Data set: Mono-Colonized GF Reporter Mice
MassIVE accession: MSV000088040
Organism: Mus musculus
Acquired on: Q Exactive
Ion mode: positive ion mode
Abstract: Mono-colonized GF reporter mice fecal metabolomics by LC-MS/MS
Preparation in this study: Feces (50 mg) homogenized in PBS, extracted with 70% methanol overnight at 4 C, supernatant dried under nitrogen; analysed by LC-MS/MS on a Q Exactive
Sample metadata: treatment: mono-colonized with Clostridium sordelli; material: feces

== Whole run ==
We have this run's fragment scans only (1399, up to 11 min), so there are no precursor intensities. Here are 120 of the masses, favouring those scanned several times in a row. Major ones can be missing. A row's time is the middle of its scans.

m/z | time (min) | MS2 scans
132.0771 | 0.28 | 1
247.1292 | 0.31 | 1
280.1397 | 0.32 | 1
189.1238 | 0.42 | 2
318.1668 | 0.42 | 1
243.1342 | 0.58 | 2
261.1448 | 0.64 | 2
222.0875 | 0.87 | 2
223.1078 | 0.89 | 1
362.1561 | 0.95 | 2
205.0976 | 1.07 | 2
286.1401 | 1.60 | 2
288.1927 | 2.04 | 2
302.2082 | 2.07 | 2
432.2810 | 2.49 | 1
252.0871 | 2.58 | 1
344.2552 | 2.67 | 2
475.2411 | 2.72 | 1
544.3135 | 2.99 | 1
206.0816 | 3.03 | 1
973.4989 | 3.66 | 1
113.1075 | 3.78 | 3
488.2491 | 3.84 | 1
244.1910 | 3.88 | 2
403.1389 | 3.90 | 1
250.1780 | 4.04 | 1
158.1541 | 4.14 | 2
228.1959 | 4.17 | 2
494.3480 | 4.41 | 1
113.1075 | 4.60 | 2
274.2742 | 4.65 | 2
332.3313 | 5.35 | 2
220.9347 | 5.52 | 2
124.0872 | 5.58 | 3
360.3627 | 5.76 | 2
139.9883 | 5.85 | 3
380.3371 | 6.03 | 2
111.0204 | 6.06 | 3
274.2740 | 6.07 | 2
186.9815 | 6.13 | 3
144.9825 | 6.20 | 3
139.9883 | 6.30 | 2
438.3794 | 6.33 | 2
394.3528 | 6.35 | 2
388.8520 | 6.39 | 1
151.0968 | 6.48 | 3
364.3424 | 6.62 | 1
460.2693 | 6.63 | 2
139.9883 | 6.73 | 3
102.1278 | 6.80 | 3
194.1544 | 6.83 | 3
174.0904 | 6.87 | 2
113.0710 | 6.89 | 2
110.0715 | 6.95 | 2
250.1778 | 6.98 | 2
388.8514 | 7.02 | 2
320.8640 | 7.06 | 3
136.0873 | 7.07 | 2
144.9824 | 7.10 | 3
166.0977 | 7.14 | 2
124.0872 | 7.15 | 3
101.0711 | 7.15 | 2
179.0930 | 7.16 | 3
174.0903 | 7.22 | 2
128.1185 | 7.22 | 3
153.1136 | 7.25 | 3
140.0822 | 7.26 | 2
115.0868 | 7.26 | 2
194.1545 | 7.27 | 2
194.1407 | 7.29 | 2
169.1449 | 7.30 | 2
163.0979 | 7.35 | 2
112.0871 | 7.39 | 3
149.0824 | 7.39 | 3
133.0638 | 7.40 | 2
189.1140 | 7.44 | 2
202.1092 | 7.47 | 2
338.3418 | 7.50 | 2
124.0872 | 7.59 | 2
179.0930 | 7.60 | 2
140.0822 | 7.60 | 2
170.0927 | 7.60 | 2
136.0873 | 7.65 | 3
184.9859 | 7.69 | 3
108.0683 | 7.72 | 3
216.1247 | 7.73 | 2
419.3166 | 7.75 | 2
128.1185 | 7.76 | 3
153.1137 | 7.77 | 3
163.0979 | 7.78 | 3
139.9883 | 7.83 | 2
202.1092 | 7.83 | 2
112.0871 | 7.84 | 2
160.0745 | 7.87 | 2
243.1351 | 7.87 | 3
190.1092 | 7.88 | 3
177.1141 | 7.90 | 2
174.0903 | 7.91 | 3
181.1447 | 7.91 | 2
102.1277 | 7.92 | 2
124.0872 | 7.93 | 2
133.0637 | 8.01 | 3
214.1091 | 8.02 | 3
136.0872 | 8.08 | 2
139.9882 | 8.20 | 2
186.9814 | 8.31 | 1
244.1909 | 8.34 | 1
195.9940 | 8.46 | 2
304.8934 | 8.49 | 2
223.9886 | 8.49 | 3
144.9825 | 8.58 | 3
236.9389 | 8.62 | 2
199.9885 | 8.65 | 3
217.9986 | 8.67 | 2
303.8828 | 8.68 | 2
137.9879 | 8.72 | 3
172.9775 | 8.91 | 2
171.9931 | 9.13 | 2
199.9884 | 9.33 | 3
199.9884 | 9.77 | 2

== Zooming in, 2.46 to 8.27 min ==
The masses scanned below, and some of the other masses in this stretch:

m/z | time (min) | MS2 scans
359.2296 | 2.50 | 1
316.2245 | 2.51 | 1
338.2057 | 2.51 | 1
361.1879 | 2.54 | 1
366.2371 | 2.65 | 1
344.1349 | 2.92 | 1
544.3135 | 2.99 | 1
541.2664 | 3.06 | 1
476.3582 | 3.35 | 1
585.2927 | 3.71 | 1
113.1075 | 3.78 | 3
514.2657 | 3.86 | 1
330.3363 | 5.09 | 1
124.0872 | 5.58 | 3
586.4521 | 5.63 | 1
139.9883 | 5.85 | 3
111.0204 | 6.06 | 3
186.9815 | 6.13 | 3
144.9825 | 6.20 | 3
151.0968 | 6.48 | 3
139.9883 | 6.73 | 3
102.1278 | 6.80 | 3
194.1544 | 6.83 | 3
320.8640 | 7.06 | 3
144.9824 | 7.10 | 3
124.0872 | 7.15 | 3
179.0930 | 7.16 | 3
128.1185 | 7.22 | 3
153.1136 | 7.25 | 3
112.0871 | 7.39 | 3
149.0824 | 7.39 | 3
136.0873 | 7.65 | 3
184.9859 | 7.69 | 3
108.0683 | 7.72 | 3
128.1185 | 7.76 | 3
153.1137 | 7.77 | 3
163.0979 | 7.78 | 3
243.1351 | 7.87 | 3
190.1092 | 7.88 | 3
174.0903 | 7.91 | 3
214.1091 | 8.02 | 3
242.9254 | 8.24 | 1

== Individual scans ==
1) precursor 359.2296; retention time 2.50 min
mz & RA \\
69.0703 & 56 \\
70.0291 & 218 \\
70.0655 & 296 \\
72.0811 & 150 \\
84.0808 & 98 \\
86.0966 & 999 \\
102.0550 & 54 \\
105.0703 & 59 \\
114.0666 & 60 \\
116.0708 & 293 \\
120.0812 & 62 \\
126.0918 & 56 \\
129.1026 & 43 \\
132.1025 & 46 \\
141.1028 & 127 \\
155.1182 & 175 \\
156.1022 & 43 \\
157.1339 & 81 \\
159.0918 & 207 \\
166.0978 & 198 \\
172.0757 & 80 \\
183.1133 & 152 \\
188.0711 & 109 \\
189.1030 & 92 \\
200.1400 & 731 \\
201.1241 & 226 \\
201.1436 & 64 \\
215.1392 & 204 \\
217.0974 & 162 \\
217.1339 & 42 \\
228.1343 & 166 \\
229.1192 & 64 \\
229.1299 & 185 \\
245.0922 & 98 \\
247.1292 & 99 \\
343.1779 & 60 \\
C16H31N4O5+; most likely C16H30N4O5 as [M+H]+. No structure assigned. Estimated probability 0.91.
Peak formulas, by exact mass:
69.0703 C5H9+
70.0291 C3H4NO+
70.0655 C4H8N+
72.0811 C4H10N+
84.0808 C5H10N+
86.0966 C5H12N+
102.0550 C4H8NO2+
105.0703 C8H9+
114.0666 C4H8N3O+
116.0708 C5H10NO2+
120.0812 C8H10N+
126.0918 C7H12NO+
129.1026 C6H13N2O+
132.1025 C6H14NO2+
141.1028 C7H13N2O+
155.1182 C8H15N2O+
156.1022 C8H14NO2+
157.1339 C8H17N2O+
159.0918 C10H11N2+
166.0978 C8H12N3O+ (loss of C8H19NO4)
172.0757 C11H10NO+
183.1133 C9H15N2O2+ (loss of C7H16N2O3)
188.0711 C11H10NO2+
189.1030 C11H13N2O+
200.1400 C9H18N3O2+ (loss of C7H13NO3)
201.1241 C9H17N2O3+ (loss of C7H14N2O2)
215.1392 C10H19N2O3+ (loss of C6H12N2O2)
217.1339 C13H17N2O+
228.1343 C10H18N3O3+ (loss of C6H13NO2)
229.1192 C10H17N2O4+ (loss of C6H14N2O)
229.1299 C9H17N4O3+ (loss of C7H14O2)
247.1292 C10H19N2O5+ (loss of C6H12N2)
Chance of each structure for C16H30N4O5 [M+H]+:
Leu-Asn-Ile, CCC(C)C(NC(=O)C(CC(N)=O)NC(=O)C(N)CC(C)C)C(=O)O (0.05)
Ile-Asn-Ile, CCC(C)C(N)C(=O)NC(CC(N)=O)C(=O)NC(C(=O)O)C(C)CC (0.05)
something else (0.90)

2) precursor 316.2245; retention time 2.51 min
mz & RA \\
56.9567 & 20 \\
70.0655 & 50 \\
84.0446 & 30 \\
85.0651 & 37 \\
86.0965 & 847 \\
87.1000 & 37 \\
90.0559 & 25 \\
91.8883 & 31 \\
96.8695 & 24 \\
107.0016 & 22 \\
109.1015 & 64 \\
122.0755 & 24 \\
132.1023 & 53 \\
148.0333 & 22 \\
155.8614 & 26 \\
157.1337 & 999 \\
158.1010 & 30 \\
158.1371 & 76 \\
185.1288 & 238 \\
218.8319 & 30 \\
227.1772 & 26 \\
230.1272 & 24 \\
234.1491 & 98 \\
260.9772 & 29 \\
C15H30N3O4+; most likely C15H29N3O4 as [M+H]+. No structure assigned. Estimated probability 0.97.
Peak formulas, by exact mass:
70.0655 C4H8N+
86.0965 C5H12N+
109.1015 C8H13+
132.1023 C6H14NO2+ (loss of C9H16N2O2)
157.1337 C8H17N2O+ (loss of C7H13NO3)
185.1288 C9H17N2O2+ (loss of C6H13NO2)
234.1491 C14H20NO2+
Chance of each structure for C15H29N3O4 [M+H]+:
Ala-Ile-Ile, CCC(C)C(NC(=O)C(NC(=O)C(C)N)C(C)CC)C(=O)O (0.08)
Ala-Ile-Leu, CCC(C)C(NC(=O)C(C)N)C(=O)NC(CC(C)C)C(=O)O (0.06)
Ala-Leu-Ile, CCC(C)C(NC(=O)C(CC(C)C)NC(=O)C(C)N)C(=O)O (0.05)
Ala-Leu-Leu, CC(C)CC(NC(=O)C(CC(C)C)NC(=O)C(C)N)C(=O)O (0.03)
something else (0.78)

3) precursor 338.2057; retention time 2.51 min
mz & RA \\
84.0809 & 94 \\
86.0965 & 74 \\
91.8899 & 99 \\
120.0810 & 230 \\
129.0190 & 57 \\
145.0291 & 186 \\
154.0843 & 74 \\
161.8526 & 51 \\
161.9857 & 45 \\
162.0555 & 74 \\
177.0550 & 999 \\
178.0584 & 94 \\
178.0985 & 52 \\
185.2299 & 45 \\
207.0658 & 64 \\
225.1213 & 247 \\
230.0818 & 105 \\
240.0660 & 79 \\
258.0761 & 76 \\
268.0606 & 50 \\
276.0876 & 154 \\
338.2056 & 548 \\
Comes out with scan 2, and the two masses fit one molecule, C15H29N3O4, as [M+H]+ there and [M+Na]+ here. So this ion is probably C15H29N3NaO4+.
Peak formulas, by exact mass:
84.0809 C5H10N+
86.0965 C5H12N+
120.0810 C8H10N+
129.0190 C5H5O4+
145.0291 C9H5O2+
154.0843 C6H13NNaO2+ (loss of C9H16N2O2)
162.0555 C9H8NO2+
177.0550 C10H9O3+
178.0985 C9H12N3O+
225.1213 C9H18N2NaO3+ (loss of C6H11NO)
338.2056 C15H29N3NaO4+ precursor

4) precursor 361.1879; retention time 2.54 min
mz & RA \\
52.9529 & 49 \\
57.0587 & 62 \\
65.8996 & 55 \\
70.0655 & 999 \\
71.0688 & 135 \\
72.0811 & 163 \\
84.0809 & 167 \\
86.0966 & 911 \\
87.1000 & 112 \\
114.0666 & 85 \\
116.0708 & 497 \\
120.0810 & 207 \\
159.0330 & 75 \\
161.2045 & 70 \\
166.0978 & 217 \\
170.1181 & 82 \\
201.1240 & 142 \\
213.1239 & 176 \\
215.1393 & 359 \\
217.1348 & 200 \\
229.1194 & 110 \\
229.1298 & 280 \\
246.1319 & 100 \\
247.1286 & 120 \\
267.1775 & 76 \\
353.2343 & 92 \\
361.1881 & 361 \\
Low-mass fragments fit 170.1181 C9H16NO2+, 120.0810 C8H10N+, 116.0708 C5H10NO2+, 86.0966 C5H12N+, 84.0809 C5H10N+, 72.0811 C4H10N+, 70.0655 C4H8N+. Possible markers: 120.0810 (phenylalanine immonium), 86.0966 (leucine or isoleucine immonium), 84.0809 (lysine or pipecolate immonium). Ranked ion formulas (unconfirmed): C18H25N4O4+ 0.37. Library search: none.

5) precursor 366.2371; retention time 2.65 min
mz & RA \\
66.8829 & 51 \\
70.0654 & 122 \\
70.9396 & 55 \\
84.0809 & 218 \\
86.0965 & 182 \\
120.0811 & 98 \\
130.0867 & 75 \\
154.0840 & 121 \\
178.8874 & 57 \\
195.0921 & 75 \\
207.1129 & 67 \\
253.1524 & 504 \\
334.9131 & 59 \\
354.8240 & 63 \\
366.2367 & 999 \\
C17H33N3NaO4+; most likely C17H33N3O4 as [M+Na]+. No structure assigned. A better scan would help confirm this. Estimated probability 0.92.
Peak formulas, by exact mass:
70.0654 C4H8N+
84.0809 C5H10N+
86.0965 C5H12N+
120.0811 C8H10N+
130.0867 C6H12NO2+
154.0840 C6H13NNaO2+
253.1524 C11H22N2NaO3+ (loss of C6H11NO)
366.2367 C17H33N3NaO4+ precursor

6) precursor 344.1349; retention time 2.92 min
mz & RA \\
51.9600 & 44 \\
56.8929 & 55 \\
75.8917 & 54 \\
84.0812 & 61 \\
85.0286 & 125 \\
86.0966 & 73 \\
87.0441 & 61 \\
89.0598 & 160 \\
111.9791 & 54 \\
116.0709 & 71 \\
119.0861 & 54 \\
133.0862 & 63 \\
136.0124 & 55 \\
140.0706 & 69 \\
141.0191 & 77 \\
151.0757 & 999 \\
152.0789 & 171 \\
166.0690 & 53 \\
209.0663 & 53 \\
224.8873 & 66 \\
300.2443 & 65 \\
Low-mass fragments fit 141.0191 C6H5O4+, 133.0862 C6H13O3+, 119.0861 C9H11+, 116.0709 C5H10NO2+, 89.0598 C4H9O2+, 87.0441 C4H7O2+, 86.0966 C5H12N+, 85.0286 C4H5O2+, 84.0812 C5H10N+. Possible markers: 89.0598 (polyethylene glycol unit). Ranked ion formulas (unconfirmed): C15H22NO8+ 0.44. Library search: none.

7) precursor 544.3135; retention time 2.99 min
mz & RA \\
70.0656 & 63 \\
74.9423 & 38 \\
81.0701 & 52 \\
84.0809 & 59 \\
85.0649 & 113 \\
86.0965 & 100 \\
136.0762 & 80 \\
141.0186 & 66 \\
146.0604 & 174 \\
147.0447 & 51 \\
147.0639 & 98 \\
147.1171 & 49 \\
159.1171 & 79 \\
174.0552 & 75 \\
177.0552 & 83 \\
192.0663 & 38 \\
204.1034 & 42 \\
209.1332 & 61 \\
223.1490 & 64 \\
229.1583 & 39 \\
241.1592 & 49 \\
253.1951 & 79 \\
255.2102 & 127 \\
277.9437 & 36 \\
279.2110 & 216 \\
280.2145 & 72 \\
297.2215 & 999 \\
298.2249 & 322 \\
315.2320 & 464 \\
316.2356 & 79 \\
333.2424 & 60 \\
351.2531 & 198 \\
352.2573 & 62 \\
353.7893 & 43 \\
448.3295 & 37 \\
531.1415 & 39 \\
Low-mass fragments fit 159.1171 C12H15+, 136.0762 C8H10NO+, 86.0965 C5H12N+, 84.0809 C5H10N+, 81.0701 C6H9+, 70.0656 C4H8N+. No confident formula. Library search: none.

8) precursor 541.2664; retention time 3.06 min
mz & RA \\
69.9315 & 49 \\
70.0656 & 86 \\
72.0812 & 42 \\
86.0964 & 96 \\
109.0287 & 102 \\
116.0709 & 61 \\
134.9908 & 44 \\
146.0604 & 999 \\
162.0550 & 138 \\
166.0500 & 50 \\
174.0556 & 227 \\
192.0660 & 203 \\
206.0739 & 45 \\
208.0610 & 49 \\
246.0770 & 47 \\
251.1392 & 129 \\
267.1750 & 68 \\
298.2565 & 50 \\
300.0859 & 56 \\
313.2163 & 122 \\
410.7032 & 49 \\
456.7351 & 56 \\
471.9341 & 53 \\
Low-mass fragments fit 116.0709 C5H10NO2+, 109.0287 C6H5O2+, 86.0964 C5H12N+, 70.0656 C4H8N+. No confident formula. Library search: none.

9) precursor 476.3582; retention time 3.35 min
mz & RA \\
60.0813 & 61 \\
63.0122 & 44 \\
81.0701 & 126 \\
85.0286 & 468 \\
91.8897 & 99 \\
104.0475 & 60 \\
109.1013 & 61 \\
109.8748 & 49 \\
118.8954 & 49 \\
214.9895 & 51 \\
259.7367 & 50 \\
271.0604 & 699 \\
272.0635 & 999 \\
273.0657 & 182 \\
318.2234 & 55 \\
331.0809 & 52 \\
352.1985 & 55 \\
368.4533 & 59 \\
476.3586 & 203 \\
Low-mass fragments fit 109.1013 C8H13+, 85.0286 C4H5O2+, 81.0701 C6H9+, 60.0813 C3H10N+. Possible markers: 85.0286 (the acylcarnitine marker). No confident formula. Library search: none.

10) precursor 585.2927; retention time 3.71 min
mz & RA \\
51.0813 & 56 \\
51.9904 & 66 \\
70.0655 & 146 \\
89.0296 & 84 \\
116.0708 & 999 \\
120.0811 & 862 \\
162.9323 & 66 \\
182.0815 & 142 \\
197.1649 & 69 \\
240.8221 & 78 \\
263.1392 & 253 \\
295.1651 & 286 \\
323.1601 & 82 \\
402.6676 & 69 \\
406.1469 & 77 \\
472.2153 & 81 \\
C30H41N4O8+; most likely C30H40N4O8 as [M+H]+. No structure assigned. Estimated probability 0.86. Likely class: Carboxylic acids and derivatives.
Peak formulas, by exact mass:
70.0655 C4H8N+
116.0708 C5H10NO2+
120.0811 C8H10N+
182.0815 C9H12NO3+
197.1649 C11H21N2O+
263.1392 C14H19N2O3+
295.1651 C15H23N2O4+
323.1601 C16H23N2O5+
472.2153 C29H30NO5+

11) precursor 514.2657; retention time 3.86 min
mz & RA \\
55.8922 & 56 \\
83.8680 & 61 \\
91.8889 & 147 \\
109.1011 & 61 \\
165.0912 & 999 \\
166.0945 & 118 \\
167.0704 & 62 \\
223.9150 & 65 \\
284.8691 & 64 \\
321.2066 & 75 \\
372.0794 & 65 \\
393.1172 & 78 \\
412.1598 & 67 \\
Low-mass fragments fit 109.1011 C8H13+. Ranked ion formulas (unconfirmed): C25H40NO10+ 0.32. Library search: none.

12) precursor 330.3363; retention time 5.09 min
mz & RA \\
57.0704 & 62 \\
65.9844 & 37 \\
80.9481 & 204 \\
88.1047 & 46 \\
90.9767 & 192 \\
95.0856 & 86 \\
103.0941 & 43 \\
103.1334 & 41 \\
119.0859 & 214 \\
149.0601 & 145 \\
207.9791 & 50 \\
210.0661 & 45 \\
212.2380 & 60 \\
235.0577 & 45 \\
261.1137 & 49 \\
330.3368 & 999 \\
Best ion formula, uncertain: C20H44NO2+. A better scan would help confirm this.

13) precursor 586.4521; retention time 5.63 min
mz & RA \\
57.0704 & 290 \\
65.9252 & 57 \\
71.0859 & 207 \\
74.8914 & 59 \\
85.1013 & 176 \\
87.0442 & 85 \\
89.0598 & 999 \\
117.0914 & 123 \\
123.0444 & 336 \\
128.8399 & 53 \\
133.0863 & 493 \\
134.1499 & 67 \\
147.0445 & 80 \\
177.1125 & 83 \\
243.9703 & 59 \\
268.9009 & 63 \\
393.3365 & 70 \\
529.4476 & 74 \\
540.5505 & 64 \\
[M+NH4]+ of C29H60O10; a weak lead is CCCCCCCCCCCOCCOCCOCCOCCOCCOCCOCCOCCOCCO or something close to it. Estimated probability 0.50. Likely class: Organooxygen compounds.
Peak formulas, by exact mass:
57.0704 C4H9+
71.0859 C5H11+
85.1013 C6H13+
87.0442 C4H7O2+
89.0598 C4H9O2+
117.0914 C6H13O2+
123.0444 C7H7O2+
133.0863 C6H13O3+
147.0445 C9H7O2+
177.1125 C8H17O4+

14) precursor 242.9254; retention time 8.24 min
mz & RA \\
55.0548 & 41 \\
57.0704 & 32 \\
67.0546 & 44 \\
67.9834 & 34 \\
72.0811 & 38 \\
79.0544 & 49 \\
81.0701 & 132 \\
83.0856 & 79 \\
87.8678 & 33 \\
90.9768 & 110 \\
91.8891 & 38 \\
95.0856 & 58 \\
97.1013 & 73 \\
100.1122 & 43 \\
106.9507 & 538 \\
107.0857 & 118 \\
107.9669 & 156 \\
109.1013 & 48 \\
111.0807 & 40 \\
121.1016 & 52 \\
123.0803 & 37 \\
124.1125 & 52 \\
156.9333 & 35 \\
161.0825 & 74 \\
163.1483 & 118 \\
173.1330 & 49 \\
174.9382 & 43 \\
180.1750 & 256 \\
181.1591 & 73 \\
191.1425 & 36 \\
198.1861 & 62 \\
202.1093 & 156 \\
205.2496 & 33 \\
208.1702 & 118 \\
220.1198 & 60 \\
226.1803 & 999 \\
No confident formula. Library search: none.

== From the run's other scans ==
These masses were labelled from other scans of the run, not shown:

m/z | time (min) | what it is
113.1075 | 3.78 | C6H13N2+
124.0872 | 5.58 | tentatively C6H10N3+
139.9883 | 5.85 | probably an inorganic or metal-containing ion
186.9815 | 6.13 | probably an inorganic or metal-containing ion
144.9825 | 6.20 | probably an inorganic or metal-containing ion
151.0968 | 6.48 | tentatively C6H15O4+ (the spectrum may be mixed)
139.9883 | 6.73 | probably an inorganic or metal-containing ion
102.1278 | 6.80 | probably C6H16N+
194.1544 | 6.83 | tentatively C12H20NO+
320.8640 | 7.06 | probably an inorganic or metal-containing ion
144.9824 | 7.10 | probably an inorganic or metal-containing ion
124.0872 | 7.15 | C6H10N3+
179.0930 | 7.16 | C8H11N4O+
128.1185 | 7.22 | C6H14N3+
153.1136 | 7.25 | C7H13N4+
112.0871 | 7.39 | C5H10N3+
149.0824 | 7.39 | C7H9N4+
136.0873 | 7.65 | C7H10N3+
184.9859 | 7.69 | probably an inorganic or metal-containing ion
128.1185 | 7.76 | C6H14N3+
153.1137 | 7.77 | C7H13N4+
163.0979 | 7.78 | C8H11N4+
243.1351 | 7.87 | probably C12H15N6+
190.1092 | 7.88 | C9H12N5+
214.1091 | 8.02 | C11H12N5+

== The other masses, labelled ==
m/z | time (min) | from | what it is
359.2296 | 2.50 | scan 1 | probably C16H30N4O5 [M+H]+
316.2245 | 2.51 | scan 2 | probably C15H29N3O4 [M+H]+
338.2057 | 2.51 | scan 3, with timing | probably [M+Na]+ of the molecule that gives 316.2245 (C15H29N3O4)
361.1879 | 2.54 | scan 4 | unknown
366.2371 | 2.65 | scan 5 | probably C17H33N3O4 [M+Na]+
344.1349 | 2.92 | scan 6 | unknown
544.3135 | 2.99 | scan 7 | unknown
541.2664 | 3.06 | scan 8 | unknown
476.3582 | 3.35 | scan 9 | unknown
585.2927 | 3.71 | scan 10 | probably C30H40N4O8 [M+H]+
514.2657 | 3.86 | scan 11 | unknown
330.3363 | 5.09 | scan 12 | tentatively C20H44NO2+
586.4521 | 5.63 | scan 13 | tentatively CCCCCCCCCCCOCCOCCOCCOCCOCCOCCOCCOCCOCCO or an isomer, C29H60O10 [M+NH4]+, usually a lab contaminant
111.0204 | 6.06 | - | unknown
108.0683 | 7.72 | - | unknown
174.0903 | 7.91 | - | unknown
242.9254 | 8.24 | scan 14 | unknown

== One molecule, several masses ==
- At 2.51 min, 2 masses probably come from one molecule, C15H29N3O4: 316.2245 [M+H]+ and 338.2057 [M+Na]+.